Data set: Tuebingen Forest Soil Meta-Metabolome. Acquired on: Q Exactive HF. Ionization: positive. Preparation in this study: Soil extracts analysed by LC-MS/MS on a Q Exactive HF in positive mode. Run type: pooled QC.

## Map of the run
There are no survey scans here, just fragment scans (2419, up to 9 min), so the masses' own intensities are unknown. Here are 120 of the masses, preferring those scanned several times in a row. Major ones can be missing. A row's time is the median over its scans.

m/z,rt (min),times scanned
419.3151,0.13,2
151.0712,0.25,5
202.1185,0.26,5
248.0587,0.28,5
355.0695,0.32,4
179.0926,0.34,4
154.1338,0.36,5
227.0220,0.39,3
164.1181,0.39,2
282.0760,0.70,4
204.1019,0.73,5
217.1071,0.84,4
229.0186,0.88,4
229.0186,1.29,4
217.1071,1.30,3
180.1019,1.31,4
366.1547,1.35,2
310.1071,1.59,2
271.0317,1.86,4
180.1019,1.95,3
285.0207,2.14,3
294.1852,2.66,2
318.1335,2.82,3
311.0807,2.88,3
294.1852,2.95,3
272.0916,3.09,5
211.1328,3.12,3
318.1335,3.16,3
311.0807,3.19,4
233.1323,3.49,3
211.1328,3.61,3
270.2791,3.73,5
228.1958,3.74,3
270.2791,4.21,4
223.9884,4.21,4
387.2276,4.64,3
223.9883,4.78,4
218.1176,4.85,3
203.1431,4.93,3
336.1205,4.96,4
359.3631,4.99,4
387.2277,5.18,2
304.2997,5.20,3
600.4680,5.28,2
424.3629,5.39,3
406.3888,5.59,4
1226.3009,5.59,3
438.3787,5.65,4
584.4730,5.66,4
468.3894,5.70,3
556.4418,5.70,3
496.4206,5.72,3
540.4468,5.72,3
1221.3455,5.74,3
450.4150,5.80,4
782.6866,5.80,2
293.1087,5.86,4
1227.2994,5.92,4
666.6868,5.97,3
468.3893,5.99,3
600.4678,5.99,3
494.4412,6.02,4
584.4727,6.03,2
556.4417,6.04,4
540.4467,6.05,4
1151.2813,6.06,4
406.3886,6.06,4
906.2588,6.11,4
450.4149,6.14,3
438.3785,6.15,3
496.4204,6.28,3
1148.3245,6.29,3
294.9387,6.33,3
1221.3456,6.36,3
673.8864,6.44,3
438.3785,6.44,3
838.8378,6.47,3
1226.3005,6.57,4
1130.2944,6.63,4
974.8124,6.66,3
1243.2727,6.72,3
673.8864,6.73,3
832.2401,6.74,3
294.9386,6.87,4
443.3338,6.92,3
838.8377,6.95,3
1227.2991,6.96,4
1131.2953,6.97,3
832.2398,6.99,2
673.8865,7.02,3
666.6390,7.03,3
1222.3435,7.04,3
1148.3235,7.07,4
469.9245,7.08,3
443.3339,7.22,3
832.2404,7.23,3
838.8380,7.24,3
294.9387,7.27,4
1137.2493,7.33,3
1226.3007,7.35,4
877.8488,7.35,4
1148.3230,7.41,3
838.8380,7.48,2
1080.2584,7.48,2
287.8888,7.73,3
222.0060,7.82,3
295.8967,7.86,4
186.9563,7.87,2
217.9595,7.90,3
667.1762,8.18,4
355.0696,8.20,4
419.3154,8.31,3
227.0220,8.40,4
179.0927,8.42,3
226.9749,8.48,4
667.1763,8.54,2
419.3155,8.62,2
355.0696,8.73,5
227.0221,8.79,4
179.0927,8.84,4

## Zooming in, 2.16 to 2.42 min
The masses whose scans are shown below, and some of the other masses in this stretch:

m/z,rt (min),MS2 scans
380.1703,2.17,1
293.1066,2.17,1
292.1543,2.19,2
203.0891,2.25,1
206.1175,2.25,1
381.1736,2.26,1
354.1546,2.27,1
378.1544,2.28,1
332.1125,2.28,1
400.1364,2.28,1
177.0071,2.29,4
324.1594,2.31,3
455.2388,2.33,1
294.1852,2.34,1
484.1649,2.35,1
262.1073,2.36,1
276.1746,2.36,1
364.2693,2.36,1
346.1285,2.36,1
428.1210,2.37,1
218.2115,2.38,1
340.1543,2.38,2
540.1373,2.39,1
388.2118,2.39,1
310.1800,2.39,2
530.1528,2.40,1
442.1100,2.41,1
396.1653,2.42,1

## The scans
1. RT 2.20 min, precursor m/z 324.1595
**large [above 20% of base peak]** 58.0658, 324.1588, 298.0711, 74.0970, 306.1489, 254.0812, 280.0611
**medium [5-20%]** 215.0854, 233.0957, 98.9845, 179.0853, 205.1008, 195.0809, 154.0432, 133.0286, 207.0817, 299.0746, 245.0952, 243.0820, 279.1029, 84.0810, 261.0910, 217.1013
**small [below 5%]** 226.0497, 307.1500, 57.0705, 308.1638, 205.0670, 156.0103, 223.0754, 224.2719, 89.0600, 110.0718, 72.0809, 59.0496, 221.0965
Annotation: Ion C20H22NO3+, likely [M+H]+ of C20H21NO3; structure open. Estimated probability 0.73.
Fragment ions:
57.0705 C4H9+
58.0658 C3H8N+
74.0970 C4H12N+
84.0810 C5H10N+
133.0286 C8H5O2+
179.0853 C14H11+
195.0809 C14H11O+
205.1008 C16H13+
207.0817 C15H11O+
215.0854 C17H11+
217.1013 C17H13+
223.0754 C15H11O2+
226.0497 C13H8NO3+ (C7H14 lost)
243.0820 C18H11O+
254.0812 C15H12NO3+ (C5H10 lost)
261.0910 C18H13O2+
279.1029 C18H15O3+ (C2H7N lost)
306.1489 C20H20NO2+ (H2O lost)
324.1588 C20H22NO3+ (precursor)

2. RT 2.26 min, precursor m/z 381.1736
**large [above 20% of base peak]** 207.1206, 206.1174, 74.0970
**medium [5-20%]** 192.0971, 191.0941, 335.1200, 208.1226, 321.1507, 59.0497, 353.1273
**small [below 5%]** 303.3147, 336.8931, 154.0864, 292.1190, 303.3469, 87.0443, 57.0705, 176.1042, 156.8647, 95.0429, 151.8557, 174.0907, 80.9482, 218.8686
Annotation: Fragments with one fitting formula: 74.0970 C4H12N+, 59.0497 C3H7O+.

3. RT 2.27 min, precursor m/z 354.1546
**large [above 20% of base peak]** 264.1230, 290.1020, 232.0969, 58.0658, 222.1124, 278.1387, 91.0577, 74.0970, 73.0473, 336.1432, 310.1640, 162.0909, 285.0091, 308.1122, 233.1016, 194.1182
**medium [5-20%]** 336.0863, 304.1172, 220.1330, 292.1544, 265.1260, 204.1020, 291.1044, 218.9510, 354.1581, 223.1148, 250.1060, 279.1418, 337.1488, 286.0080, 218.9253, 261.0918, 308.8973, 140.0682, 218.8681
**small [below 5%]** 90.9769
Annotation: Ion C17H24NO7+, likely [M+H]+ of C17H23NO7; structure open. Estimated probability 0.81.
Fragment ions:
58.0658 C3H8N+
74.0970 C4H12N+
162.0909 C10H12NO+
194.1182 C11H16NO2+
204.1020 C12H14NO2+
220.1330 C13H18NO2+
222.1124 C12H16NO3+
232.0969 C13H14NO3+
264.1230 C14H18NO4+ (C3H6O3 lost)
278.1387 C15H20NO4+ (C2H4O3 lost)
292.1544 C16H22NO4+ (CH2O3 lost)
354.1581 C17H24NO7+ (precursor)

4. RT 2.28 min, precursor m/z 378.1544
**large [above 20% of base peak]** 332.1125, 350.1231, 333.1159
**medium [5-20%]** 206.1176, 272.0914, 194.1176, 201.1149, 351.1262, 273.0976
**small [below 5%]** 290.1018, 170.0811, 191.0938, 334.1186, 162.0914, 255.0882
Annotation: Best ion formula, uncertain: C19H24NO7+.

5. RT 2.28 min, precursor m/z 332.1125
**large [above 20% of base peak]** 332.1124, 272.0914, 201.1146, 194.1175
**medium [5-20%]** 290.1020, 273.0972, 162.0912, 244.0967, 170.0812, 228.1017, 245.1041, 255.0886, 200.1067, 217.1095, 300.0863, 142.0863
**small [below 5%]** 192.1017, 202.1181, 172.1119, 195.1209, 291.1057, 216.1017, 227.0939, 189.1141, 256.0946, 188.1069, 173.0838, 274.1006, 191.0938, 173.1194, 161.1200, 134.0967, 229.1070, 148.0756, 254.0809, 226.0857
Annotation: Best ion formula, uncertain: C17H18NO6+.

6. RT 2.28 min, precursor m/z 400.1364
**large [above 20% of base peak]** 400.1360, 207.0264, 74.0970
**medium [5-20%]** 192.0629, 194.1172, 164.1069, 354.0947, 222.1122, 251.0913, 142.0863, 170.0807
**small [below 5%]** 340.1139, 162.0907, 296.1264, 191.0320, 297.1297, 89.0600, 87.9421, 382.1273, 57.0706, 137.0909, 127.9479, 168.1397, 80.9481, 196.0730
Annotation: Best ion formula, uncertain: C19H23NNaO7+. This ion alone may not settle the call. Estimated probability 0.74.
Fragment ions:
57.0706 C4H9+
74.0970 C4H12N+
89.0600 C4H9O2+
142.0863 C7H12NO2+
164.1069 C10H14NO+
168.1397 C10H18NO+
170.0807 C8H12NO3+
191.0320 C8H8NaO4+
192.0629 C8H11NNaO3+
194.1172 C11H16NO2+
196.0730 C11H11NNaO+
207.0264 C8H8NaO5+
222.1122 C12H16NO3+
251.0913 C13H15O5+
296.1264 C16H19NNaO3+
382.1273 C19H21NNaO6+ (H2O lost)
400.1360 C19H23NNaO7+ (precursor)

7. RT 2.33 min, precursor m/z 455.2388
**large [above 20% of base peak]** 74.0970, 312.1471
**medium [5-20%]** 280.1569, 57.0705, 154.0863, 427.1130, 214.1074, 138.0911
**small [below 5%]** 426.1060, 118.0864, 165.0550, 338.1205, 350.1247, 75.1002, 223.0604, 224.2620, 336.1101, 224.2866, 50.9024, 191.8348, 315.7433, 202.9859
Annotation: Fragments with one fitting formula: 154.0863 C8H12NO2+, 74.0970 C4H12N+.

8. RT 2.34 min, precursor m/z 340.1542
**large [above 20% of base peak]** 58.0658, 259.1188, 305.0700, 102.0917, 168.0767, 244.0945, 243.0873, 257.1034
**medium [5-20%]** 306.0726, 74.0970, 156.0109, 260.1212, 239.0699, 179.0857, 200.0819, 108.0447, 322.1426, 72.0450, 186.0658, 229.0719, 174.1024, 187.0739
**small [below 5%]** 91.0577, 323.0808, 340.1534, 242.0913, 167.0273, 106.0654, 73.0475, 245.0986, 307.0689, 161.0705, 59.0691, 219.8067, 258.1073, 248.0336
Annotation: Fragments with one fitting formula: 168.0767 C7H10N3O2+, 108.0447 C6H6NO+, 102.0917 C5H12NO+, 74.0970 C4H12N+, 72.0450 C3H6NO+.

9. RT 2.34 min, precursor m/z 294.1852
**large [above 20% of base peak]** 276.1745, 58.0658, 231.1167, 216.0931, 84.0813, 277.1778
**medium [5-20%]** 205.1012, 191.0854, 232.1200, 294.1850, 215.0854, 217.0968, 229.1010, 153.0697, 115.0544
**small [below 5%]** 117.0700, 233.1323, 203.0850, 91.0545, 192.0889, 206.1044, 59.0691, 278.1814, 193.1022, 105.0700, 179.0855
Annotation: Likely E-10-Hydroxyamitriptyline, CN(C)CCC=C1c2ccccc2CC(O)c2ccccc21 (C20H23NO, [M+H]+). Estimated probability 0.73. Likely class: Dibenzocycloheptenes.
Fragment ions:
58.0658 C3H8N+ dimethyliminium
84.0813 C5H10N+
115.0544 C9H7+
117.0700 C9H9+
153.0697 C12H9+
191.0854 C15H11+
205.1012 C16H13+ (C4H11NO lost)
216.0931 C17H12+•
231.1167 C18H15+
233.1323 C18H17+ (C2H7NO lost)
276.1745 C20H22N+ (H2O lost)
294.1850 C20H24NO+ (precursor)
Structure candidates for C20H23NO [M+H]+, most likely first:
E-10-Hydroxyamitriptyline, CN(C)CCC=C1c2ccccc2CC(O)c2ccccc21: 0.73
CN(C)CCCC1(O)c2ccccc2C=Cc2ccccc21: 0.05
other: 0.22

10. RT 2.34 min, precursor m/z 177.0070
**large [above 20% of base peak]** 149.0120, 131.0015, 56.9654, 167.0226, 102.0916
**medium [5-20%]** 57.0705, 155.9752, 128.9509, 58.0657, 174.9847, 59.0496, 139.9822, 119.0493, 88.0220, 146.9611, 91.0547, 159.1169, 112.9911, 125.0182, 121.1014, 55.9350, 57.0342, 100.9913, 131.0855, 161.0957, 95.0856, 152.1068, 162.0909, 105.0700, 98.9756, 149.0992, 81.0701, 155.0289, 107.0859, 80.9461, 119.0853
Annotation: Neutral losses: CO to 149.0120, CH2O2 to 131.0015.

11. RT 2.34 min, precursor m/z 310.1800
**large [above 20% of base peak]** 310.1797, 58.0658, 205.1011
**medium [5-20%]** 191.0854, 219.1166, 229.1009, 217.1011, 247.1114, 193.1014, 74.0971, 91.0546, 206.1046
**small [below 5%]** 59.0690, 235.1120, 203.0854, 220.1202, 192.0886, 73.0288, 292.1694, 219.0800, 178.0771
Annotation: Ion formula C20H24NO2+; adduct and structure open. Estimated probability 1.00.
Fragment ions:
58.0658 C3H8N+
74.0971 C4H12N+
91.0546 C7H7+
191.0854 C15H11+
193.1014 C15H13+
205.1011 C16H13+
217.1011 C17H13+
219.1166 C17H15+ (C3H9NO2 lost)
229.1009 C18H13+
247.1114 C18H15O+
310.1797 C20H24NO2+ (precursor)

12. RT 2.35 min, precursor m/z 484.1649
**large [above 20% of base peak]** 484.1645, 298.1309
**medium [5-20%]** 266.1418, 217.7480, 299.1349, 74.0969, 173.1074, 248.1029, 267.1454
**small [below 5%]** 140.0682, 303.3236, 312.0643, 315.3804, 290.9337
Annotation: Fragments with one fitting formula: 173.1074 C11H13N2+, 74.0969 C4H12N+.

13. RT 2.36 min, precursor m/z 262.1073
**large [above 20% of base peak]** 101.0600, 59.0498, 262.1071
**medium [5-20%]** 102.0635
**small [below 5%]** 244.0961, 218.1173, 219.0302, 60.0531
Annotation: Ion formula C14H16NO4+; adduct and structure open. Estimated probability 1.00.
Fragment ions:
59.0498 C3H7O+
101.0600 C5H9O2+
262.1071 C14H16NO4+ (precursor)

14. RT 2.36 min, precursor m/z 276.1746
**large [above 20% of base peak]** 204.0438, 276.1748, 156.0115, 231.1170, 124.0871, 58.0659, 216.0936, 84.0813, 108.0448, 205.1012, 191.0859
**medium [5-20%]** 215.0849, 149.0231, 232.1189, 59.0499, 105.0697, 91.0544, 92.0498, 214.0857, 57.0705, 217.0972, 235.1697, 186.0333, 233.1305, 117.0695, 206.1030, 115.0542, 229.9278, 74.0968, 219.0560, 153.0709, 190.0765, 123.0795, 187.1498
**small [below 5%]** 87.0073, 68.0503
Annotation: Appears at about the same time as scan 9, and together they fit one molecule, C20H23NO, as [M+H]+ there and [M+H-H2O]+ here. That would make the ion C20H22N+.

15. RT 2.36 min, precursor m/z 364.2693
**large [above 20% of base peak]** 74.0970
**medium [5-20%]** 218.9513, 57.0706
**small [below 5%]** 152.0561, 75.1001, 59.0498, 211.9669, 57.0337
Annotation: Best ion formula, uncertain: C18H38NO6+. Estimated probability 0.73.
Fragment ions:
57.0706 C4H9+
74.0970 C4H12N+
152.0561 C4H10NO5+

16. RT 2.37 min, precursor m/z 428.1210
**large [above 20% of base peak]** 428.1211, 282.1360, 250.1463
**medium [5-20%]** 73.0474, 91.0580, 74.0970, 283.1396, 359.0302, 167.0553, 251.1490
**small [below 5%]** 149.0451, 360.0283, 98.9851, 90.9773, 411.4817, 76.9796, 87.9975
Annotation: Ranked ion formulas (unconfirmed): C13H29NNaO9P2+, score 0.25. Fragments with one fitting formula: 149.0451 C5H9O5+, 74.0970 C4H12N+.

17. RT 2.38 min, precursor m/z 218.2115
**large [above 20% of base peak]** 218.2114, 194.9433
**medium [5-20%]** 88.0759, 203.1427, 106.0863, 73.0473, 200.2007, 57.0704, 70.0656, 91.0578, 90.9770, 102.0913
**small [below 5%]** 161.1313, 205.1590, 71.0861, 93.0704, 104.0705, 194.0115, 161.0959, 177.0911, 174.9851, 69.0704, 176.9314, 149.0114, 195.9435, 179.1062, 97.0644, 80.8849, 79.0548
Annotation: Ion formula C12H28NO2+; adduct and structure open.

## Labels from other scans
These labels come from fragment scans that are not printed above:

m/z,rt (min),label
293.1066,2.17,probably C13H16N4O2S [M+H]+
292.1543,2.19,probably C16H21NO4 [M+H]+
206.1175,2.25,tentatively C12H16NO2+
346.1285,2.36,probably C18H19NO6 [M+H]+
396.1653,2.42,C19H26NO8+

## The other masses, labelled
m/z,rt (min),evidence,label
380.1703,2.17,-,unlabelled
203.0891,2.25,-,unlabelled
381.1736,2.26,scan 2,unlabelled
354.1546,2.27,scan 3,probably C17H23NO7 [M+H]+
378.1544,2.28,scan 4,tentatively C19H24NO7+
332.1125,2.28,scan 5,tentatively C17H18NO6+
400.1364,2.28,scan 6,tentatively C19H23NNaO7+
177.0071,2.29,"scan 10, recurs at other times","unlabelled (perhaps background, or a peak's tail)"
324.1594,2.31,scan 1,probably C20H21NO3 [M+H]+
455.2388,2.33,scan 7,unlabelled
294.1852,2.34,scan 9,"likely E-10-Hydroxyamitriptyline, C20H23NO [M+H]+"
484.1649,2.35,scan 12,unlabelled
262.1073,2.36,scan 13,C14H16NO4+
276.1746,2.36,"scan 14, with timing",probably [M+H-H2O]+ of the molecule that gives 294.1852 (likely E-10-Hydroxyamitriptyline)
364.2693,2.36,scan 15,tentatively C18H38NO6+
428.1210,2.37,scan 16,unlabelled
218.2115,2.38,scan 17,probably C12H28NO2+
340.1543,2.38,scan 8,unlabelled
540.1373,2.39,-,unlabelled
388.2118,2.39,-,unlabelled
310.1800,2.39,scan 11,C20H24NO2+
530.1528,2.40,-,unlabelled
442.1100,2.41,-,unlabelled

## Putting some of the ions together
- At 2.34 min, 2 masses probably come from one molecule, likely E-10-Hydroxyamitriptyline (C20H23NO): 294.1852 [M+H]+ and 276.1746 [M+H-H2O]+.